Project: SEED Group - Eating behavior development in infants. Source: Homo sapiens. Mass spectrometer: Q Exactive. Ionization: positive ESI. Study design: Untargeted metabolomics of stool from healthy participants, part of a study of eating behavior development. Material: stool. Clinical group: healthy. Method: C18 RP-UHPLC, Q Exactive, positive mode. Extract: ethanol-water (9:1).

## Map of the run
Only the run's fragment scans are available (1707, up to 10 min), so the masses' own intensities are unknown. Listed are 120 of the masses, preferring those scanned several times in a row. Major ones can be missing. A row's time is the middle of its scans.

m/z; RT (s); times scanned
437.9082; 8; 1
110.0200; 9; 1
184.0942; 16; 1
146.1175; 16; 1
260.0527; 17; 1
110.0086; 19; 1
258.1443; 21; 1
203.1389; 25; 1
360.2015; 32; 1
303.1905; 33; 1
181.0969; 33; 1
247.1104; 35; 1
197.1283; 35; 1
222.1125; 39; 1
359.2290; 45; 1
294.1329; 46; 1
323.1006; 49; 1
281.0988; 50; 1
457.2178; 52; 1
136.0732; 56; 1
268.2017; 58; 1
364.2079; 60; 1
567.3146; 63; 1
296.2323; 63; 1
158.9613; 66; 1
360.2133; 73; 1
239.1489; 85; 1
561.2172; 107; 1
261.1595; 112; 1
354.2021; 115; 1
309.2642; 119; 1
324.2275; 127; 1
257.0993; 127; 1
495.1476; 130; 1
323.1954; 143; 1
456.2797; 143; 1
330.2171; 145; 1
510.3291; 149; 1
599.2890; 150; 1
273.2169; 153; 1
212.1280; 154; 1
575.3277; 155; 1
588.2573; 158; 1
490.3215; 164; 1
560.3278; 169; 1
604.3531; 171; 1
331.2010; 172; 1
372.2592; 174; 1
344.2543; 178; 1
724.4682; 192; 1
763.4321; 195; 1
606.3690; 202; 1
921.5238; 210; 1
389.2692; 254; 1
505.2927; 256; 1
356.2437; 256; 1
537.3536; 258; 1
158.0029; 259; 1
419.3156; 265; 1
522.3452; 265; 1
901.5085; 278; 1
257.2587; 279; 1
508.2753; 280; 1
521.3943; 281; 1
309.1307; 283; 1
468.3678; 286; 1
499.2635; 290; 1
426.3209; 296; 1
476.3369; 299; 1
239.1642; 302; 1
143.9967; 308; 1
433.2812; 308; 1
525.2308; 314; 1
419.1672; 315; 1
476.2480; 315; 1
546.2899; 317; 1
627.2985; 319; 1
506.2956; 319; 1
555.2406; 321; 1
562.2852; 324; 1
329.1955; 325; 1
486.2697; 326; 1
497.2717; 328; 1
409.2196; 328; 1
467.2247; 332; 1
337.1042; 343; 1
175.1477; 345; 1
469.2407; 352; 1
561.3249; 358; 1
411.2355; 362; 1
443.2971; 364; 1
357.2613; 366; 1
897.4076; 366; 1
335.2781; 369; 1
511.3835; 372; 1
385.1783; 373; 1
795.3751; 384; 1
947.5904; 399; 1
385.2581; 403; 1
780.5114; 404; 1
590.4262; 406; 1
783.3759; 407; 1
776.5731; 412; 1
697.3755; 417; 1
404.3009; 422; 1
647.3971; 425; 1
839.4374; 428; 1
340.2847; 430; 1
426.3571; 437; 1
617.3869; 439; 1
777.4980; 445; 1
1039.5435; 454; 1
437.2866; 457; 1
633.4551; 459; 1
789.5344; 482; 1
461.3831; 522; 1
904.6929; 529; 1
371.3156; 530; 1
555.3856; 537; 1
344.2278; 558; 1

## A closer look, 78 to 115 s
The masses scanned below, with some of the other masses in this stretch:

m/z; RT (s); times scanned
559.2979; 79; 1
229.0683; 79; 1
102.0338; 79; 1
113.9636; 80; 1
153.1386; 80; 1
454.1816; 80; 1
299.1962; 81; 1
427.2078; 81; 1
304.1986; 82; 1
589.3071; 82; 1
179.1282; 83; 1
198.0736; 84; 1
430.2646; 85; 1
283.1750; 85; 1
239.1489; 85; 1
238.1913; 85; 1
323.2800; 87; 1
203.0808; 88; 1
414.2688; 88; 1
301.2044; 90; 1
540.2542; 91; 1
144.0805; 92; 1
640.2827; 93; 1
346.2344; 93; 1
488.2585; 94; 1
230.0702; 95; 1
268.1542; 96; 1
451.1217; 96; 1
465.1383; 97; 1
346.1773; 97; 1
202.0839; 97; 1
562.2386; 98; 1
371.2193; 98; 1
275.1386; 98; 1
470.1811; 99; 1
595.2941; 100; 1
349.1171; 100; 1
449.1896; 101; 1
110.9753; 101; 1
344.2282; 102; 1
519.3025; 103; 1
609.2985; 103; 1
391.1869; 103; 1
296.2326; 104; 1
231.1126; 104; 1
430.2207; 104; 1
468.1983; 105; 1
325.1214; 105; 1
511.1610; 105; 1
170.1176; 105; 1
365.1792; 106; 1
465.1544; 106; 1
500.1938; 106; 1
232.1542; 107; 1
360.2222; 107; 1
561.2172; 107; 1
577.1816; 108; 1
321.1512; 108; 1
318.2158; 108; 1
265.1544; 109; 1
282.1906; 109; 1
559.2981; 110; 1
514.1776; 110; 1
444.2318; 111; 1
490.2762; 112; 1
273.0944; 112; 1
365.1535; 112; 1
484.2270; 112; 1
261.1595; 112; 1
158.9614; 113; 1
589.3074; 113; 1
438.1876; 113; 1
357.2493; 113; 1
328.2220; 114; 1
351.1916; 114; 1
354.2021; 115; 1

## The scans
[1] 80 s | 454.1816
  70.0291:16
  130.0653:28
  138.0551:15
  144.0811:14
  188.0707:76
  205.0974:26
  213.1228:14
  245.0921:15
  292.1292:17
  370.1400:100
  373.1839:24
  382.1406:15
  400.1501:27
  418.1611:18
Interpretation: Ion C20H28N3O9+, likely [M+H]+ of C20H27N3O9; structure open. Likely class: Carboxylic acids and derivatives.
Annotated peaks:
70.0291 C3H4NO+
130.0653 C9H8N+
138.0551 C7H8NO2+
144.0811 C10H10N+
188.0707 C11H10NO2+
205.0974 C11H13N2O2+
213.1228 C10H17N2O3+
245.0921 C13H13N2O3+
292.1292 C14H18N3O4+
370.1400 C19H20N3O5+
382.1406 C20H20N3O5+
400.1501 C20H22N3O6+
418.1611 C20H24N3O7+
Possible structures for C20H27N3O9 [M+H]+ (probability):
O=C(O)C(Cc1c[nH]c2ccccc12)NC(=O)C(CO)NCC(=O)C(O)C(O)C(O)CO (in silico) 0.11
O=C(O)C(Cc1c[nH]c2ccccc12)NC(=O)C(CO)NCC1(O)OC(CO)C(O)C1O (in silico) 0.03
something else 0.86

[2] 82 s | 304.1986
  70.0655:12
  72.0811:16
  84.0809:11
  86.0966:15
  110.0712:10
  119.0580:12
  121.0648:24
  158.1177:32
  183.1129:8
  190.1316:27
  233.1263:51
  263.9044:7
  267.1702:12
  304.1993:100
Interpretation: Small ions: 158.1177 C8H16NO2+, 121.0648 C8H9O+, 110.0712 C5H8N3+, 86.0966 C5H12N+, 84.0809 C5H10N+, 72.0811 C4H10N+, 70.0655 C4H8N+.

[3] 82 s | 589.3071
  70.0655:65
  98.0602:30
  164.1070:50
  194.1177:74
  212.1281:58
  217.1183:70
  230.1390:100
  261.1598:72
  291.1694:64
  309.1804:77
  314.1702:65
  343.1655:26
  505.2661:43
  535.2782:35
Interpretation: Ion C26H45N4O11+, likely [M+H]+ of C26H44N4O11; structure open.
Annotated peaks:
70.0655 C4H8N+
98.0602 C5H8NO+
164.1070 C10H14NO+
194.1177 C11H16NO2+
212.1281 C11H18NO3+
217.1183 C9H17N2O4+
230.1390 C11H20NO4+
261.1598 C15H21N2O2+
291.1694 C16H23N2O3+
309.1804 C16H25N2O4+
314.1702 C14H24N3O5+
535.2782 C26H39N4O8+

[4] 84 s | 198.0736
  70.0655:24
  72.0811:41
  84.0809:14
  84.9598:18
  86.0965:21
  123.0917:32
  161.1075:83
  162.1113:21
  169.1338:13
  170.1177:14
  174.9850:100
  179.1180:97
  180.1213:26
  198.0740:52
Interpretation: Tentative composition C7H13NNaO4+. This ion alone may not settle the call. Some main peaks are unassigned, so the spectrum may be mixed.

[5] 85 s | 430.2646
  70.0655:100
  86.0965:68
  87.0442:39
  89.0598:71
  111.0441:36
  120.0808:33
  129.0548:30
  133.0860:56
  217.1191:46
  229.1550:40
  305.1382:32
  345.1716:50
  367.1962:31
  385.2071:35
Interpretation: Tentative formulas, best first: C18H40NO10+, score 0.16. Neutral losses: C2H7N to 385.2071. Small ions: 129.0548 C6H9O3+, 120.0808 C8H10N+, 111.0441 C6H7O2+, 89.0598 C4H9O2+, 87.0442 C4H7O2+, 86.0965 C5H12N+, 70.0655 C4H8N+.

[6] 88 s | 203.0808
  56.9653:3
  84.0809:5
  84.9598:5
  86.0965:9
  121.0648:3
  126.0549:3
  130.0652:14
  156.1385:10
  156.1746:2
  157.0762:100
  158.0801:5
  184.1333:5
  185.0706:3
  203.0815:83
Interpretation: The ion is C11H11N2O2+.
Annotated peaks:
130.0652 C9H8N+
157.0762 C10H9N2+
203.0815 precursor
Possible structures for C11H10N2O2 [M+H]+ (probability):
Imino-tryptophan, N=C(Cc1c[nH]c2ccccc12)C(=O)O 0.11
something else 0.89

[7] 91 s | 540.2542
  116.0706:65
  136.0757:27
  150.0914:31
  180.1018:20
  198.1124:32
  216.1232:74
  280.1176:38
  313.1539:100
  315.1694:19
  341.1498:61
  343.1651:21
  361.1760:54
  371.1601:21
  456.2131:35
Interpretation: Ion C25H38N3O10+, likely [M+H]+ of C25H37N3O10; structure open. Likely class: Carboxylic acids and derivatives.
Annotated peaks:
116.0706 C5H10NO2+
136.0757 C8H10NO+
150.0914 C9H12NO+
180.1018 C10H14NO2+
198.1124 C10H16NO3+
216.1232 C10H18NO4+
280.1176 C14H18NO5+
313.1539 C18H21N2O3+
315.1694 C18H23N2O3+
343.1651 C19H23N2O4+
361.1760 C19H25N2O5+
456.2131 C24H30N3O6+
Possible structures for C25H37N3O10 [M+H]+ (probability):
CC(C)C(NCC(=O)C(O)C(O)C(O)CO)C(=O)NC(Cc1ccc(O)cc1)C(=O)N1CCCC1C(=O)O (in silico) 0.11
CC(C)C(NC(=O)C(Cc1ccc(O)cc1)NCC(=O)C(O)C(O)C(O)CO)C(=O)N1CCCC1C(=O)O (in silico) 0.06
something else 0.83

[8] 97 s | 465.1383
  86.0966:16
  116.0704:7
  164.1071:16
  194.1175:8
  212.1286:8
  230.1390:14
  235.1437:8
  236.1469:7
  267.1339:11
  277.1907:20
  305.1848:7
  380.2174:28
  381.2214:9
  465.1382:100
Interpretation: Small ions: 164.1071 C10H14NO+, 116.0704 C5H10NO2+, 86.0966 C5H12N+.

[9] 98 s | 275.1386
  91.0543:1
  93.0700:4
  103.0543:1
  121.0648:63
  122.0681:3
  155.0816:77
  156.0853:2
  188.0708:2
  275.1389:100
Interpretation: Ion C15H19N2O3+, likely [M+H]+ of C15H18N2O3; structure open.
Annotated peaks:
93.0700 C7H9+
121.0648 C8H9O+
155.0816 C7H11N2O2+
275.1389 precursor

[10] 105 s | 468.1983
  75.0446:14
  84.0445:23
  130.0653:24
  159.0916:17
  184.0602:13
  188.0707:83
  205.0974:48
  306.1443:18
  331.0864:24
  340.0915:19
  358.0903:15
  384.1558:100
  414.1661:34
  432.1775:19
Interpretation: Ion C21H30N3O9+, likely [M+H]+ of C21H29N3O9; structure open.
Annotated peaks:
75.0446 C3H7O2+
84.0445 C4H6NO+
130.0653 C9H8N+
159.0916 C10H11N2+
184.0602 C8H10NO4+
188.0707 C11H10NO2+
205.0974 C11H13N2O2+
306.1443 C15H20N3O4+
340.0915 C14H16N2O8+•
384.1558 C20H22N3O5+
414.1661 C21H24N3O6+
432.1775 C21H26N3O7+
Possible structures for C21H29N3O9 [M+H]+ (probability):
CC(O)C(NCC(=O)C(O)C(O)C(O)CO)C(=O)NC(Cc1c[nH]c2ccccc12)C(=O)O (in silico) 0.15
something else 0.85

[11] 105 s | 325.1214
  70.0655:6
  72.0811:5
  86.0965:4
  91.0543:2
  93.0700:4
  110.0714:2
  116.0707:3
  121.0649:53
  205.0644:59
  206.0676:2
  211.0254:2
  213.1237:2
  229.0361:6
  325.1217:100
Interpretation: Tentative composition C15H21N2O4S+.
Annotated peaks:
70.0655 C4H8N+
72.0811 C4H10N+
86.0965 C5H12N+
93.0700 C7H9+
116.0707 C5H10NO2+
121.0649 C8H9O+
205.0644 C7H13N2O3S+
325.1217 precursor

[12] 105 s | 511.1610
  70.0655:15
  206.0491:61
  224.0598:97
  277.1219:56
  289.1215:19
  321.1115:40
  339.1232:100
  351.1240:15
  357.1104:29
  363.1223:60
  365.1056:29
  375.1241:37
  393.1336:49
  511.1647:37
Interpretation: Small ions: 70.0655 C4H8N+.

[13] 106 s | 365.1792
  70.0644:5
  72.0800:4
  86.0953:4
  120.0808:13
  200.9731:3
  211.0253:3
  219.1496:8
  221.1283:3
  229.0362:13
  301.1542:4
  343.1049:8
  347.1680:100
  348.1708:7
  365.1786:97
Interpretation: Ion C15H26N4NaO5+, likely [M+Na]+ of C15H26N4O5; structure open. This ion alone may not settle the call.
Annotated peaks:
70.0644 C4H8N+
72.0800 C4H10N+
120.0808 C8H10N+
219.1496 C13H19N2O+
347.1680 C15H24N4NaO4+
365.1786 precursor

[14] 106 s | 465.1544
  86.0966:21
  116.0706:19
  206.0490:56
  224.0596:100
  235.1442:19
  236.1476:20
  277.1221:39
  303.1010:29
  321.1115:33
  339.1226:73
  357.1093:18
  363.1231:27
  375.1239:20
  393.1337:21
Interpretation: Neutral losses: C6H10O5 to 303.1010. Small ions: 116.0706 C5H10NO2+, 86.0966 C5H12N+.

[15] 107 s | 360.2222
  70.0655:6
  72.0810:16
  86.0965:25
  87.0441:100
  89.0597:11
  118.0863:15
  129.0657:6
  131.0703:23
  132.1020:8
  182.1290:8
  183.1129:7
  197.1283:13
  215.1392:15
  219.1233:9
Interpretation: Small ions: 132.1020 C6H14NO2+, 131.0703 C6H11O3+, 129.0657 C5H9N2O2+, 118.0863 C5H12NO2+, 89.0597 C4H9O2+, 87.0441 C4H7O2+, 86.0965 C5H12N+, 72.0810 C4H10N+, 70.0655 C4H8N+.

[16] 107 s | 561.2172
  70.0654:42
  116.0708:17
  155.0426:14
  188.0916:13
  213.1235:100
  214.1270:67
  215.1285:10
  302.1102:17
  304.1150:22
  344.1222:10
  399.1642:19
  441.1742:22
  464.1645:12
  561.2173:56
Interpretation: Neutral losses: C6H10O5 to 399.1642. Small ions: 116.0708 C5H10NO2+, 70.0654 C4H8N+.

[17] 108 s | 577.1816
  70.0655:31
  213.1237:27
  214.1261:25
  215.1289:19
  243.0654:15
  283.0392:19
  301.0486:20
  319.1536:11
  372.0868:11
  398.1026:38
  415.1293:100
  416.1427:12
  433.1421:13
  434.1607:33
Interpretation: Neutral losses: C6H10O5 to 415.1293. Small ions: 70.0655 C4H8N+.

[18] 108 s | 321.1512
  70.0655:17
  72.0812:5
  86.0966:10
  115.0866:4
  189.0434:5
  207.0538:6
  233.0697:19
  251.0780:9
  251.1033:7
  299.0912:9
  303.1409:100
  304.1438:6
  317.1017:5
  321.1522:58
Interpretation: Neutral losses: H2O to 303.1409. Small ions: 86.0966 C5H12N+, 70.0655 C4H8N+.

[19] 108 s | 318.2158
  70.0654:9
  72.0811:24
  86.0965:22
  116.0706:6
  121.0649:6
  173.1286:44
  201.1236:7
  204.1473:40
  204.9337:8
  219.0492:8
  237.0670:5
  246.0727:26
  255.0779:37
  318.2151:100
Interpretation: Small ions: 173.1286 C8H17N2O2+, 121.0649 C8H9O+, 116.0706 C5H10NO2+, 86.0965 C5H12N+, 72.0811 C4H10N+, 70.0654 C4H8N+.

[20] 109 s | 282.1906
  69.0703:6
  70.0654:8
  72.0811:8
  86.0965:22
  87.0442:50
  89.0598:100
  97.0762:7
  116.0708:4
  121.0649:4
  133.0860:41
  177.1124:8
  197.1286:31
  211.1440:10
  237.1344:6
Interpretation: The ion is C12H28NO6+.
Annotated peaks:
69.0703 C5H9+
87.0442 C4H7O2+
89.0598 C4H9O2+
121.0649 C8H9O+
177.1124 C8H17O4+
237.1344 C10H21O6+

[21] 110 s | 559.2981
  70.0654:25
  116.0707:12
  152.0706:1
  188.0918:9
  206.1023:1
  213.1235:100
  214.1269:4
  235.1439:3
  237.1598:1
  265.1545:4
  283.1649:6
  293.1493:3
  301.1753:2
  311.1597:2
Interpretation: Tentative formulas, best first: C25H43N4O10+, score 0.11. Small ions: 116.0707 C5H10NO2+, 70.0654 C4H8N+.

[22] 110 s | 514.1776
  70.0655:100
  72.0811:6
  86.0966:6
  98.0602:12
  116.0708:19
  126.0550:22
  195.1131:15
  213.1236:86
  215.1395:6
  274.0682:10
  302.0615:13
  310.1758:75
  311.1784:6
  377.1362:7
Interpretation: Ion C21H32N5O6S2+, likely [M+H]+ of C21H31N5O6S2; structure open.
Annotated peaks:
70.0655 C4H8N+
72.0811 C4H10N+
86.0966 C5H12N+
98.0602 C5H8NO+
116.0708 C5H10NO2+
126.0550 C6H8NO2+
195.1131 C10H15N2O2+
213.1236 C10H17N2O3+
215.1395 C10H19N2O3+
302.0615 C11H16N3O3S2+
310.1758 C15H24N3O4+
377.1362 C19H25N2O2S2+
Possible structures for C21H31N5O6S2 [M+H]+ (probability):
NC1CSSCC(C(=O)N2CCCC2C(=O)N2CCCC2C(=O)N2CCCC2C(=O)O)NC1=O (in silico) 0.15
something else 0.85

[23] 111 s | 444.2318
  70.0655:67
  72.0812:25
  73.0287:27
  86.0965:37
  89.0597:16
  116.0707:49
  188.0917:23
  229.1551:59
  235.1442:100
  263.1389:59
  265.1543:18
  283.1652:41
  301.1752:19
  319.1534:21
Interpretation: Small ions: 116.0707 C5H10NO2+, 89.0597 C4H9O2+, 86.0965 C5H12N+, 73.0287 C3H5O2+, 72.0812 C4H10N+, 70.0655 C4H8N+.

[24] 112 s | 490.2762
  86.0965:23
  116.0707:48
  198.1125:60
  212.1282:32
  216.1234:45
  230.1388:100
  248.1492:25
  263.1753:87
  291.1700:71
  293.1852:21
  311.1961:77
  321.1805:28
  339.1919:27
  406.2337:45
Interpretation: Ion C22H40N3O9+, likely [M+H]+ of C22H39N3O9; structure open. This scan alone may not settle the call.
Annotated peaks:
86.0965 C5H12N+
116.0707 C5H10NO2+
198.1125 C10H16NO3+
212.1282 C11H18NO3+
216.1234 C10H18NO4+
230.1388 C11H20NO4+
248.1492 C11H22NO5+
263.1753 C15H23N2O2+
293.1852 C16H25N2O3+
311.1961 C16H27N2O4+
339.1919 C17H27N2O5+
406.2337 C21H32N3O5+

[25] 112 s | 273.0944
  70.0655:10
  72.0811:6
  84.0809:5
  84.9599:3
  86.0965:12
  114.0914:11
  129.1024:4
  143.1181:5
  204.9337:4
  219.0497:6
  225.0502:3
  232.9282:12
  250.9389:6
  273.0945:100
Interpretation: Reads as inorganic or metal-containing ion. This scan alone may not settle the call.

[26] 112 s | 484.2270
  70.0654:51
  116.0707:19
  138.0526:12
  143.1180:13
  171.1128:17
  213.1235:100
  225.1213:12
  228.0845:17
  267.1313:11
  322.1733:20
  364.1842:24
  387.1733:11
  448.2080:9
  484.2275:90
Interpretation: Ion C20H35N3NaO9+, likely [M+Na]+ of C20H35N3O9; structure open. This scan alone may not settle the call.
Annotated peaks:
70.0654 C4H8N+
116.0707 C5H10NO2+
138.0526 C5H9NNaO2+
143.1180 C7H15N2O+
171.1128 C8H15N2O2+
213.1235 C10H17N2O3+
225.1213 C9H18N2NaO3+
228.0845 C8H15NNaO5+
267.1313 C11H20N2NaO4+
322.1733 C14H25N3NaO4+
364.1842 C16H27N3NaO5+
387.1733 C15H28N2NaO8+
484.2275 precursor

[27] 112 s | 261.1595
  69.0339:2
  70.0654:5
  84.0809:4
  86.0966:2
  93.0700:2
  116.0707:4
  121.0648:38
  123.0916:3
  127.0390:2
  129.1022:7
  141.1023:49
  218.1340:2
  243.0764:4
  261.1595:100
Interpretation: Ion C15H21N2O2+, likely [M+H]+ of C15H20N2O2; structure open.
Annotated peaks:
69.0339 C4H5O+
70.0654 C4H8N+
84.0809 C5H10N+
86.0966 C5H12N+
93.0700 C7H9+
116.0707 C5H10NO2+
121.0648 C8H9O+
123.0916 C7H11N2+
129.1022 C6H13N2O+
141.1023 C7H13N2O+
261.1595 precursor

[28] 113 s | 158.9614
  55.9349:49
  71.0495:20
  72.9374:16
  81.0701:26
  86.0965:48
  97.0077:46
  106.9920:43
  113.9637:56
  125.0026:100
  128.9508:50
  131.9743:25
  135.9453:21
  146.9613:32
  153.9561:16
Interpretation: Reads as salt cluster ion.

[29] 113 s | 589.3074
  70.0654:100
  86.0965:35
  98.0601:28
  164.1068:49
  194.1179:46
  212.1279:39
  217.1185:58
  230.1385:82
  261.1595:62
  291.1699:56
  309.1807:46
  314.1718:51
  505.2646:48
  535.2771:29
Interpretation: Ion C26H45N4O11+, likely [M+H]+ of C26H44N4O11; structure open.
Annotated peaks:
70.0654 C4H8N+
86.0965 C5H12N+
98.0601 C5H8NO+
164.1068 C10H14NO+
194.1179 C11H16NO2+
212.1279 C11H18NO3+
217.1185 C9H17N2O4+
230.1385 C11H20NO4+
261.1595 C15H21N2O2+
291.1699 C16H23N2O3+
309.1807 C16H25N2O4+
314.1718 C14H24N3O5+
535.2771 C26H39N4O8+

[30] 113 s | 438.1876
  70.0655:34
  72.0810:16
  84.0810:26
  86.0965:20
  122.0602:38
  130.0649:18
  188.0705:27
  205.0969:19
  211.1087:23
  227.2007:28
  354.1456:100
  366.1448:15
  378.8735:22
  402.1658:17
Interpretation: Ion C20H28N3O8+, likely [M+H]+ of C20H27N3O8; structure open. Likely class: Carboxylic acids and derivatives.
Annotated peaks:
70.0655 C4H8N+
72.0810 C4H10N+
84.0810 C5H10N+
86.0965 C5H12N+
122.0602 C7H8NO+
130.0649 C9H8N+
188.0705 C11H10NO2+
205.0969 C11H13N2O2+
211.1087 C10H15N2O3+
354.1456 C19H20N3O4+
366.1448 C20H20N3O4+
402.1658 C20H24N3O6+

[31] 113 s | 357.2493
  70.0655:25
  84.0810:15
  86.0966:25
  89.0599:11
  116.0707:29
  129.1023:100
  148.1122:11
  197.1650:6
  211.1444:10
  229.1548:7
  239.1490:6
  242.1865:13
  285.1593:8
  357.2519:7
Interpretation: Tentatively Lys-Leu-Pro, CC(C)CC(NC(=O)C(N)CCCCN)C(=O)N1CCCC1C(=O)O or a related isomer (C17H32N4O4, [M+H]+). Likely class: Carboxylic acids and derivatives.
Annotated peaks:
70.0655 C4H8N+
84.0810 C5H10N+
86.0966 C5H12N+
116.0707 C5H10NO2+
129.1023 C6H13N2O+
148.1122 C10H14N+
197.1650 C11H21N2O+
211.1444 C11H19N2O2+
229.1548 C11H21N2O3+
242.1865 C12H24N3O2+
357.2519 precursor
Possible structures for C17H32N4O4 [M+H]+ (probability):
Lys-Leu-Pro, CC(C)CC(NC(=O)C(N)CCCCN)C(=O)N1CCCC1C(=O)O 0.10
Lys-Ile-Pro, CCC(C)C(NC(=O)C(N)CCCCN)C(=O)N1CCCC1C(=O)O 0.10
something else 0.80

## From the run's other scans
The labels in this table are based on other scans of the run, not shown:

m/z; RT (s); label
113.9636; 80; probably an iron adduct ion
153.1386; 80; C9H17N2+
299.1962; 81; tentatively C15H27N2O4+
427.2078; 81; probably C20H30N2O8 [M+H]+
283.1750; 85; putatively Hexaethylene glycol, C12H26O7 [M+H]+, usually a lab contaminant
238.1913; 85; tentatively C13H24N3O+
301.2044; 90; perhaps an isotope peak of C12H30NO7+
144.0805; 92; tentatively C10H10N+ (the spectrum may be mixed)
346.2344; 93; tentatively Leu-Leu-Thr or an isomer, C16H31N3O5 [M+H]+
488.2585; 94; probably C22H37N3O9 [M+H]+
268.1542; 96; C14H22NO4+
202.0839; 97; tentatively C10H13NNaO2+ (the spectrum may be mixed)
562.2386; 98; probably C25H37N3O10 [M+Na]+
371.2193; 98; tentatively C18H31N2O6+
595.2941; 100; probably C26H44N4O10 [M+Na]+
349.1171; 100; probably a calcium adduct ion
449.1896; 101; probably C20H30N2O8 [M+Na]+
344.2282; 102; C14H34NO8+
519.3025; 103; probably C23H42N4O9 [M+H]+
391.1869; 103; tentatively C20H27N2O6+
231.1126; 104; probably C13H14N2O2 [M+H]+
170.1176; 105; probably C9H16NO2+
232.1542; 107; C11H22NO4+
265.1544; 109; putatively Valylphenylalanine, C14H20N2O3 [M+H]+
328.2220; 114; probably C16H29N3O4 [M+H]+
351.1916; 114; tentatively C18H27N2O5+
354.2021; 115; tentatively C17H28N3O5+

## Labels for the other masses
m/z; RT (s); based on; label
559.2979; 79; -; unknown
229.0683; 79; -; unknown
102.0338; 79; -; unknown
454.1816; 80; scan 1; probably C20H27N3O9 [M+H]+
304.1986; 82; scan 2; unknown
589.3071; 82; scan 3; probably C26H44N4O11 [M+H]+
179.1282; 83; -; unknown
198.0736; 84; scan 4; tentatively C7H13NNaO4+ (the spectrum may be mixed)
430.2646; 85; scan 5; unknown
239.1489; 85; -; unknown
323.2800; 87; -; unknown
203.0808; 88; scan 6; C11H11N2O2+
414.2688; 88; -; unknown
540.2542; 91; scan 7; probably C25H37N3O10 [M+H]+
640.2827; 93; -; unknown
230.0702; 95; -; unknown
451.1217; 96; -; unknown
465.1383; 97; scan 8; unknown
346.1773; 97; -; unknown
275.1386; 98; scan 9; probably C15H18N2O3 [M+H]+
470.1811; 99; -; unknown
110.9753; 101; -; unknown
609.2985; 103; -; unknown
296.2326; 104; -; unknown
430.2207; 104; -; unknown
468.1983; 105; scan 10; probably C21H29N3O9 [M+H]+
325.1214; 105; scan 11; tentatively C15H21N2O4S+
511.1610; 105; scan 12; unknown
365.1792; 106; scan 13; probably C15H26N4O5 [M+Na]+
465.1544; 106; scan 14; unknown
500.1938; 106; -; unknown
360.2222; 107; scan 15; unknown
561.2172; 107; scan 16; unknown
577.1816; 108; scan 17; unknown
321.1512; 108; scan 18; unknown
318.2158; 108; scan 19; unknown
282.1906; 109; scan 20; C12H28NO6+
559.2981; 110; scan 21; unknown
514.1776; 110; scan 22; probably C21H31N5O6S2 [M+H]+
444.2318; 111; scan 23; unknown
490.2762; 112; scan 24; probably C22H39N3O9 [M+H]+
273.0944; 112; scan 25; probably an inorganic or metal-containing ion
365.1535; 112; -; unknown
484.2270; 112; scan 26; probably C20H35N3O9 [M+Na]+
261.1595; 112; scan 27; probably C15H20N2O2 [M+H]+
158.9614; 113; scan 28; probably a salt cluster ion
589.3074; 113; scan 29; probably C26H44N4O11 [M+H]+
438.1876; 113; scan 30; probably C20H27N3O8 [M+H]+
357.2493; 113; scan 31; tentatively Lys-Leu-Pro or an isomer, C17H32N4O4 [M+H]+